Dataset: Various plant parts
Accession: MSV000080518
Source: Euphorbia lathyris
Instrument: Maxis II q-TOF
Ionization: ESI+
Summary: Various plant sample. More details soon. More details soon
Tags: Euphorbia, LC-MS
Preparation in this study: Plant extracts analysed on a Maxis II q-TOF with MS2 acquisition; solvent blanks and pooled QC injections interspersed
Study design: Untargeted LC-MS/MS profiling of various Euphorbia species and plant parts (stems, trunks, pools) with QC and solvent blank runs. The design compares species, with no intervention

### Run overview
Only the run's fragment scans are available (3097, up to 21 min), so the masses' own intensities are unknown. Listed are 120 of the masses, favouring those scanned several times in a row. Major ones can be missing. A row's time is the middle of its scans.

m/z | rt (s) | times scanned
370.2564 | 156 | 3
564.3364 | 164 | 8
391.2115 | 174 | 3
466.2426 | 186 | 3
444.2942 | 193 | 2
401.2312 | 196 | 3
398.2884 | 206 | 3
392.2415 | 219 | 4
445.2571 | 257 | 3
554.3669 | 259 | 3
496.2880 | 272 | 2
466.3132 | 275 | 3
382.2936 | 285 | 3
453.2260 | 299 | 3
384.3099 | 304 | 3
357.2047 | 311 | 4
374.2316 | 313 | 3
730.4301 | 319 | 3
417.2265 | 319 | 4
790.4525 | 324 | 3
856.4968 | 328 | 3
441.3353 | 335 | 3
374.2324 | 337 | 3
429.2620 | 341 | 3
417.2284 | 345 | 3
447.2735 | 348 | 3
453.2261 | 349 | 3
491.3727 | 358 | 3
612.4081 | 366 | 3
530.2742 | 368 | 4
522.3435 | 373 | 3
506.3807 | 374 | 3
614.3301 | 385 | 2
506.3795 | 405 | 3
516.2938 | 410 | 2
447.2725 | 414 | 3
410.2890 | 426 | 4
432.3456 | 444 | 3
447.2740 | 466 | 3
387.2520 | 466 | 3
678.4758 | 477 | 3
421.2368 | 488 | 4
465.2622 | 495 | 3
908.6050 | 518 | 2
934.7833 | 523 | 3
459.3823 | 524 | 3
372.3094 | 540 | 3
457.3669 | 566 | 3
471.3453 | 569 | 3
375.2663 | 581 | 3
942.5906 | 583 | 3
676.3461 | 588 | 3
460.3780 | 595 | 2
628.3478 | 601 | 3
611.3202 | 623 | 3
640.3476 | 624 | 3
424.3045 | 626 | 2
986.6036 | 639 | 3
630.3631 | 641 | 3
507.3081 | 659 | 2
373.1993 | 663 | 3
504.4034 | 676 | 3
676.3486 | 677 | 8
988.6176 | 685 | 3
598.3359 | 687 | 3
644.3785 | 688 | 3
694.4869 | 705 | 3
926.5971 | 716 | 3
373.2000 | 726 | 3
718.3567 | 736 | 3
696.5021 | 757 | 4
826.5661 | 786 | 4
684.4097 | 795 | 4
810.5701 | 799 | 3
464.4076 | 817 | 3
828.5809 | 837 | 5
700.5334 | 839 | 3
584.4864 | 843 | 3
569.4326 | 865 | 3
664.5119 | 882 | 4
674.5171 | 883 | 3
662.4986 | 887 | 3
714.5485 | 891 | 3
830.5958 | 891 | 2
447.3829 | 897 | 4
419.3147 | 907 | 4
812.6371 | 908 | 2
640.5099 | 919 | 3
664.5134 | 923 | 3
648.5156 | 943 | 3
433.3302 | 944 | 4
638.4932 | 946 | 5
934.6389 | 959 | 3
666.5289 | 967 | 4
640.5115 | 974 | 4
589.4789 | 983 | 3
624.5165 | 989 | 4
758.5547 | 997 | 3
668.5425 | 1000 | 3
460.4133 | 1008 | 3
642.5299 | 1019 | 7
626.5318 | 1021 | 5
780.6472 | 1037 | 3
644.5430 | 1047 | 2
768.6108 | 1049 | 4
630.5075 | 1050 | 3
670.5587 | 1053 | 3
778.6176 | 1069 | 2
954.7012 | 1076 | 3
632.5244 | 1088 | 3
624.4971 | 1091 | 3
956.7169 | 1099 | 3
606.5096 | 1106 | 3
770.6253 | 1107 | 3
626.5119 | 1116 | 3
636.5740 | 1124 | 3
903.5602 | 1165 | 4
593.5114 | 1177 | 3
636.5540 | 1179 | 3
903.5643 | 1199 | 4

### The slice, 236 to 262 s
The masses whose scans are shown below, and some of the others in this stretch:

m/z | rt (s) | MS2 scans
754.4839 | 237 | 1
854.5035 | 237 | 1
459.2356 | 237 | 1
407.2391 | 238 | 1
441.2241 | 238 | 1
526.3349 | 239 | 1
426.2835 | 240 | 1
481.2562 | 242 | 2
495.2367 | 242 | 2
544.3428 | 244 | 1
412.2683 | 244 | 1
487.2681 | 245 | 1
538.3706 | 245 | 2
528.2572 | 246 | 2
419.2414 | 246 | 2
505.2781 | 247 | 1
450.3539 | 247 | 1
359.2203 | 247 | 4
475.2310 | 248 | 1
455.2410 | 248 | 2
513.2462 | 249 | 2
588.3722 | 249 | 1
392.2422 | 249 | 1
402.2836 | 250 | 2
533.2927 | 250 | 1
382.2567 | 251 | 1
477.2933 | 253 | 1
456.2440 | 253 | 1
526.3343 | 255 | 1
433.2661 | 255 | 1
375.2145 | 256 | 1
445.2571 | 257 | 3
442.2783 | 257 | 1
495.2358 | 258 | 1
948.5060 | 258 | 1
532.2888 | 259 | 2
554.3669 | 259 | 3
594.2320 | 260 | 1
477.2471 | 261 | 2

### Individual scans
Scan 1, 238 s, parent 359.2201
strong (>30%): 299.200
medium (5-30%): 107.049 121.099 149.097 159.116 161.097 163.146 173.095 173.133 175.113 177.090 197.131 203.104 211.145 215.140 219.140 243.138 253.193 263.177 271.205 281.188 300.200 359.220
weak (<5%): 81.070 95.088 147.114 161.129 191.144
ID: C22H31O4+; most likely C22H30O4 as [M+H]+. No structure assigned.
Fragment ions:
- 81.070 C6H9+
- 107.049 C7H7O+
- 159.116 C12H15+
- 173.095 C12H13O+
- 177.090 C11H13O2+
- 197.131 C15H17+
- 203.104 C13H15O2+
- 243.138 C16H19O2+
- 253.193 C19H25+
- 263.177 C20H23+
- 271.205 C19H27O+
- 281.188 C20H25O+
- 299.200 C20H27O2+
- 359.220 precursor

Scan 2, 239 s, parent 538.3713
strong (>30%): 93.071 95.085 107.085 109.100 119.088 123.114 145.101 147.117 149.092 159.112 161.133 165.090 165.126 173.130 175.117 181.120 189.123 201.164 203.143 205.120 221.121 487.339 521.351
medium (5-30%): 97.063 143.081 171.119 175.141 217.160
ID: Ion formula C30H52NO7+; adduct and structure open. A better scan would help confirm this.

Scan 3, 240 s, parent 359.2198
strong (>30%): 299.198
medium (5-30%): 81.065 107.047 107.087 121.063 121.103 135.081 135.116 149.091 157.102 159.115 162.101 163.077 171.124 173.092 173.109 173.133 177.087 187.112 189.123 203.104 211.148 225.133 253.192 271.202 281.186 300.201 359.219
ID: C22H31O4+; most likely C22H30O4 as [M+H]+. No structure assigned. A better scan would help confirm this.
Fragment ions:
- 135.116 C10H15+
- 159.115 C12H15+
- 211.148 C16H19+
- 253.192 C19H25+
- 299.198 C20H27O2+
- 359.219 precursor

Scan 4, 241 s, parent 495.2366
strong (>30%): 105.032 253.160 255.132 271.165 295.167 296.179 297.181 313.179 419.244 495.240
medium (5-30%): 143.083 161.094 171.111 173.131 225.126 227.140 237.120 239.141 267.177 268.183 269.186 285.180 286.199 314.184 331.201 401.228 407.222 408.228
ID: No formula scored well. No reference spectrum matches.

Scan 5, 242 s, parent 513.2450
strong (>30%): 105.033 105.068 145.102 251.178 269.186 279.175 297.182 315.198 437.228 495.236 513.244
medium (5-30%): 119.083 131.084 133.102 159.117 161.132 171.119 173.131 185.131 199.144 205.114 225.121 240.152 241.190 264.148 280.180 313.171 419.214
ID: Best ion formula, uncertain: C29H37O8+.

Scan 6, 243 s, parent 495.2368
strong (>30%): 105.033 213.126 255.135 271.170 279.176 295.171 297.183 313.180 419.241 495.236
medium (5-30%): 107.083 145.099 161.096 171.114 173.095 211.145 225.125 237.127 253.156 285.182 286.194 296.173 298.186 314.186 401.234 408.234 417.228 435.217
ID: Neutral losses: C2H4O2 to 435.217. No formula scored well. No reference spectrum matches.

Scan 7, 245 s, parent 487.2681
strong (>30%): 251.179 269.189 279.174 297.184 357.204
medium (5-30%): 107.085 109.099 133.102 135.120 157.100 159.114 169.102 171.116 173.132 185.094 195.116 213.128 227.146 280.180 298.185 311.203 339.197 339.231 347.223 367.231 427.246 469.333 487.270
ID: Ion formula C28H39O7+; adduct and structure open. Likely class: Prenol lipids.
Fragment ions:
- 107.085 C8H11+
- 157.100 C12H13+
- 171.116 C13H15+
- 173.132 C13H17+
- 185.094 C13H13O+
- 195.116 C15H15+
- 251.179 C19H23+
- 269.189 C19H25O+
- 279.174 C20H23O+
- 297.184 C20H25O2+
- 311.203 C14H31O7+
- 339.231 C23H31O2+
- 357.204 C22H29O4+
- 427.246 C26H35O5+
- 487.270 precursor

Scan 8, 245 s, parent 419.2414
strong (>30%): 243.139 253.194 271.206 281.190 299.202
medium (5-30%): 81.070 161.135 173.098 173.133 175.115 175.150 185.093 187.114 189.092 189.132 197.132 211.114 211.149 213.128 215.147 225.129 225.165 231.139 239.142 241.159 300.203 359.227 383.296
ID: By mass alone: 81.070 C6H9+. No formula scored well. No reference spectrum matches.

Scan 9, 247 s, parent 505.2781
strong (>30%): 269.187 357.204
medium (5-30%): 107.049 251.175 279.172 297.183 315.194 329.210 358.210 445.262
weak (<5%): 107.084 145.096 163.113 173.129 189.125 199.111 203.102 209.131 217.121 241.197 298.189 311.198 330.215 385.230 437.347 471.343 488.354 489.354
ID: Ion formula C28H41O8+; adduct and structure open. This ion alone may not settle the call.
Fragment ions:
- 107.049 C7H7O+
- 189.125 C13H17O+
- 217.121 C14H17O2+
- 269.187 C19H25O+
- 279.172 C20H23O+
- 297.183 C20H25O2+
- 315.194 C20H27O3+
- 329.210 C21H29O3+
- 357.204 C22H29O4+

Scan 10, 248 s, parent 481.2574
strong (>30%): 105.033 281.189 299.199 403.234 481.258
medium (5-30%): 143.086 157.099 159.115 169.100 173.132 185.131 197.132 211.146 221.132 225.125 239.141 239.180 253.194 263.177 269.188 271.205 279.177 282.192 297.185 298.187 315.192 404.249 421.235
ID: Ion formula C29H37O6+; adduct and structure open.
Fragment ions:
- 105.033 C7H5O+
- 143.086 C11H11+
- 157.099 C12H13+
- 169.100 C13H13+
- 173.132 C13H17+
- 185.131 C14H17+
- 197.132 C15H17+
- 211.146 C16H19+
- 221.132 C17H17+
- 225.125 C16H17O+
- 239.141 C17H19O+
- 253.194 C19H25+
- 263.177 C20H23+
- 269.188 C19H25O+
- 271.205 C19H27O+
- 279.177 C13H27O6+
- 281.189 C20H25O+
- 297.185 C20H25O2+
- 299.199 C20H27O2+
- 315.192 C20H27O3+
- 421.235 C27H33O4+
- 481.258 precursor

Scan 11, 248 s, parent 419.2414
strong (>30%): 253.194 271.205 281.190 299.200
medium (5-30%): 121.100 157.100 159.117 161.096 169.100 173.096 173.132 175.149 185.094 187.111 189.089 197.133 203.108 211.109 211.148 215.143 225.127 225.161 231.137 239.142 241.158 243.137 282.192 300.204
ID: C24H35O6+; most likely C24H34O6 as [M+H]+. No structure assigned.
Fragment ions:
- 157.100 C12H13+
- 159.117 C12H15+
- 169.100 C13H13+
- 173.096 C12H13O+
- 173.132 C13H17+
- 185.094 C13H13O+
- 187.111 C13H15O+
- 189.089 C12H13O2+
- 211.148 C16H19+
- 215.143 C15H19O+
- 225.127 C16H17O+
- 231.137 C15H19O2+
- 239.142 C17H19O+
- 241.158 C17H21O+
- 243.137 C16H19O2+
- 253.194 C19H25+
- 271.205 C19H27O+
- 281.190 C20H25O+
- 299.200 C20H27O2+

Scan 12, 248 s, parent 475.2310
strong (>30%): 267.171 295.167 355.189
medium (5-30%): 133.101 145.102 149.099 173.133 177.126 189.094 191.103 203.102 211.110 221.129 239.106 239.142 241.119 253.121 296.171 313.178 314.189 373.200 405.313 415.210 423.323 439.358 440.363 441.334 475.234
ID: Ion formula C26H35O8+; adduct and structure open. Likely class: Prenol lipids.
Fragment ions:
- 177.126 C12H17O+
- 211.110 C15H15O+
- 239.106 C16H15O2+
- 239.142 C17H19O+
- 253.121 C17H17O2+
- 267.171 C19H23O+
- 295.167 C20H23O2+
- 313.178 C20H25O3+
- 355.189 C22H27O4+
- 373.200 C22H29O5+
- 415.210 C24H31O6+
- 475.234 precursor

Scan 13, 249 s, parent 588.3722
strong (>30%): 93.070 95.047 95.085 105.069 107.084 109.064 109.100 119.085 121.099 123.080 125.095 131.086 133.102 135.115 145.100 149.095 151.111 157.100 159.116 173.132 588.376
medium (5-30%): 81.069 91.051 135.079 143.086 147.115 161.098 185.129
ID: By mass alone: 173.132 C13H17+, 159.116 C12H15+, 157.100 C12H13+, 147.115 C11H15+, 145.100 C11H13+, 135.115 C10H15+, 123.080 C8H11O+, 119.085 C9H11+, 109.100 C8H13+, 105.069 C8H9+, 95.085 C7H11+, 93.070 C7H9+, 81.069 C6H9+. No formula scored well. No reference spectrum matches.

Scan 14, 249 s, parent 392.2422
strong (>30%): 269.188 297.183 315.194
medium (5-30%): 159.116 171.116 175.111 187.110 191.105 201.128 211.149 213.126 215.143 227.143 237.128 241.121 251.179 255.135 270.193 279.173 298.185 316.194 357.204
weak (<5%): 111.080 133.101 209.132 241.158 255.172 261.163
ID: C22H34NO5+; most likely C22H30O5 as [M+NH4]+. No structure assigned.
Possible structures for C22H30O5 [M+NH4]+ (probability):
- Guanacastepene A, CC(=O)OC1C(=O)C2=CC3=C(C=O)C(O)CCC3(C)CCC2(C)C1C(C)C (10%)
- not listed (90%)
Fragment ions:
- 111.080 C7H11O+
- 159.116 C12H15+
- 171.116 C13H15+
- 175.111 C12H15O+
- 187.110 C13H15O+
- 191.105 C12H15O2+
- 209.132 C16H17+
- 213.126 C15H17O+
- 215.143 C15H19O+
- 227.143 C16H19O+
- 241.158 C17H21O+
- 251.179 C19H23+
- 255.172 C18H23O+
- 261.163 C20H21+
- 269.188 C19H25O+
- 279.173 C20H23O+
- 297.183 C20H25O2+
- 315.194 C20H27O3+
- 357.204 C22H29O4+

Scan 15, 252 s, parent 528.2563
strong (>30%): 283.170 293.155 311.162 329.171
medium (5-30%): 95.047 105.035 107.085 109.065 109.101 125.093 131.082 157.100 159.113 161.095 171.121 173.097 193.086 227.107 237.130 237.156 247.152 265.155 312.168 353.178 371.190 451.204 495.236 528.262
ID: Best ion formula, uncertain: C29H38NO8+. Likely class: Prenol lipids.
Fragment ions:
- 107.085 C8H11+
- 109.101 C8H13+
- 157.100 C12H13+
- 161.095 C11H13O+
- 193.086 C11H13O3+
- 247.152 C12H23O5+
- 265.155 C19H21O+
- 311.162 C20H23O3+
- 329.171 C20H25O4+
- 528.262 precursor

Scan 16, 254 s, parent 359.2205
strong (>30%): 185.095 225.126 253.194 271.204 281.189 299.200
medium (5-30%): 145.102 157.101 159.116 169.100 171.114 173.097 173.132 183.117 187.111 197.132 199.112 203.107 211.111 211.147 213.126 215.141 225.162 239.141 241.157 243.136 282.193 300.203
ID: Ion formula C22H31O4+; adduct and structure open.
Fragment ions:
- 157.101 C12H13+
- 159.116 C12H15+
- 169.100 C13H13+
- 173.132 C13H17+
- 183.117 C14H15+
- 185.095 C13H13O+
- 187.111 C13H15O+
- 197.132 C15H17+
- 199.112 C14H15O+
- 211.111 C15H15O+
- 211.147 C16H19+
- 213.126 C15H17O+
- 215.141 C15H19O+
- 225.126 C16H17O+
- 225.162 C17H21+
- 239.141 C17H19O+
- 241.157 C17H21O+
- 243.136 C16H19O2+
- 253.194 C19H25+
- 271.204 C19H27O+
- 281.189 C20H25O+
- 299.200 C20H27O2+

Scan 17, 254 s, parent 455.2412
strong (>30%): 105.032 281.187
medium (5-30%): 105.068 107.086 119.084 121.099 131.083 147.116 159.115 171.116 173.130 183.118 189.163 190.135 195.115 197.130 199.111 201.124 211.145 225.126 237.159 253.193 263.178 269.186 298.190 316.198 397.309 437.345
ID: Best ion formula, uncertain: C27H35O6+.
Fragment ions:
- 105.032 C7H5O+
- 107.086 C8H11+
- 119.084 C9H11+
- 147.116 C11H15+
- 171.116 C13H15+
- 189.163 C14H21+
- 190.135 C13H18O+•
- 195.115 C15H15+
- 199.111 C14H15O+
- 225.126 C16H17O+
- 253.193 C19H25+
- 263.178 C20H23+
- 281.187 C20H25O+
- 298.190 C20H26O2+•

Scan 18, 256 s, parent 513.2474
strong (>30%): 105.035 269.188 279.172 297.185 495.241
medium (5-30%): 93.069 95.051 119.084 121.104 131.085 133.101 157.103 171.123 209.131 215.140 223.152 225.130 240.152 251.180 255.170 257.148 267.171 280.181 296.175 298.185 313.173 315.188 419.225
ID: Best ion formula, uncertain: C29H37O8+. This ion alone may not settle the call.

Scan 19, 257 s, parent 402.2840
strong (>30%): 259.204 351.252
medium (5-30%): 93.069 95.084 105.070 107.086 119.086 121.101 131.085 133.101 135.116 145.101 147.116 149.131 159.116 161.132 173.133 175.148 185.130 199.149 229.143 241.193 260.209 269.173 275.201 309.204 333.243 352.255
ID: C21H40NO6+; most likely C21H36O6 as [M+NH4]+. No structure assigned.
Fragment ions:
- 93.069 C7H9+
- 95.084 C7H11+
- 105.070 C8H9+
- 107.086 C8H11+
- 119.086 C9H11+
- 131.085 C10H11+
- 135.116 C10H15+
- 145.101 C11H13+
- 147.116 C11H15+
- 159.116 C12H15+
- 175.148 C13H19+
- 185.130 C14H17+
- 229.143 C12H21O4+
- 241.193 C18H25+
- 259.204 C18H27O+
- 269.173 C15H25O4+
- 309.204 C18H29O4+

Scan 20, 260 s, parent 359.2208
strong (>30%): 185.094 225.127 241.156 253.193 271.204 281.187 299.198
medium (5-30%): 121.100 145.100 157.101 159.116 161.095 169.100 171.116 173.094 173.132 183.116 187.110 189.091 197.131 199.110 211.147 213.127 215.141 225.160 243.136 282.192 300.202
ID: Ion formula C22H31O4+; adduct and structure open.
Fragment ions:
- 145.100 C11H13+
- 157.101 C12H13+
- 159.116 C12H15+
- 161.095 C11H13O+
- 169.100 C13H13+
- 171.116 C13H15+
- 173.094 C12H13O+
- 173.132 C13H17+
- 183.116 C14H15+
- 185.094 C13H13O+
- 187.110 C13H15O+
- 189.091 C12H13O2+
- 197.131 C15H17+
- 199.110 C14H15O+
- 211.147 C16H19+
- 213.127 C15H17O+
- 215.141 C15H19O+
- 225.127 C16H17O+
- 241.156 C17H21O+
- 243.136 C16H19O2+
- 253.193 C19H25+
- 271.204 C19H27O+
- 281.187 C20H25O+
- 299.198 C20H27O2+

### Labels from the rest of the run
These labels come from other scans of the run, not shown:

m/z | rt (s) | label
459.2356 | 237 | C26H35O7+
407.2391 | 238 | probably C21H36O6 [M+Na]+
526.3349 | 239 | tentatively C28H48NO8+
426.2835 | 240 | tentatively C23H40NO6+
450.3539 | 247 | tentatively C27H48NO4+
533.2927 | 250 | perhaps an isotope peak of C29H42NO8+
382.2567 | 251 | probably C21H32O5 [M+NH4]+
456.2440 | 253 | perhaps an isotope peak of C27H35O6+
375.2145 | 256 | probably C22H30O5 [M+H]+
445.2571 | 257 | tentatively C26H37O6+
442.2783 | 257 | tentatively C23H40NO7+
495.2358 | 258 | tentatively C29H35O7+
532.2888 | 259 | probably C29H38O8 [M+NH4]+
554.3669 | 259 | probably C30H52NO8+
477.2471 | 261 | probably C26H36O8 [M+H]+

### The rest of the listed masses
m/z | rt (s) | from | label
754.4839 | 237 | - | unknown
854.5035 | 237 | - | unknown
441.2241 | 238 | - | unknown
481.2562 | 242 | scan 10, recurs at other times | C29H37O6+ (perhaps background, or a peak's tail)
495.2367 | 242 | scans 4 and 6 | unknown
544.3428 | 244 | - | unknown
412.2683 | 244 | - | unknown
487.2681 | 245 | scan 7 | C28H39O7+
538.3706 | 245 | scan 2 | probably C30H52NO7+
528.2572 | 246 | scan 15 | tentatively C29H38NO8+
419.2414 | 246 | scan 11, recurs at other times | probably C24H34O6 [M+H]+ (perhaps background, or a peak's tail)
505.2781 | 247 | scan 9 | probably C28H41O8+
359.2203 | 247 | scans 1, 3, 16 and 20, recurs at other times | probably C22H30O4 [M+H]+ (perhaps background, or a peak's tail)
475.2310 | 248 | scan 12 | C26H35O8+
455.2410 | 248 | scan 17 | tentatively C27H35O6+
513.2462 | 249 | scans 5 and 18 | tentatively C29H37O8+
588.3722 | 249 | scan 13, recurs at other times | unknown (perhaps background, or a peak's tail)
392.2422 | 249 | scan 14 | probably C22H30O5 [M+NH4]+
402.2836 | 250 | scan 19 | probably C21H36O6 [M+NH4]+
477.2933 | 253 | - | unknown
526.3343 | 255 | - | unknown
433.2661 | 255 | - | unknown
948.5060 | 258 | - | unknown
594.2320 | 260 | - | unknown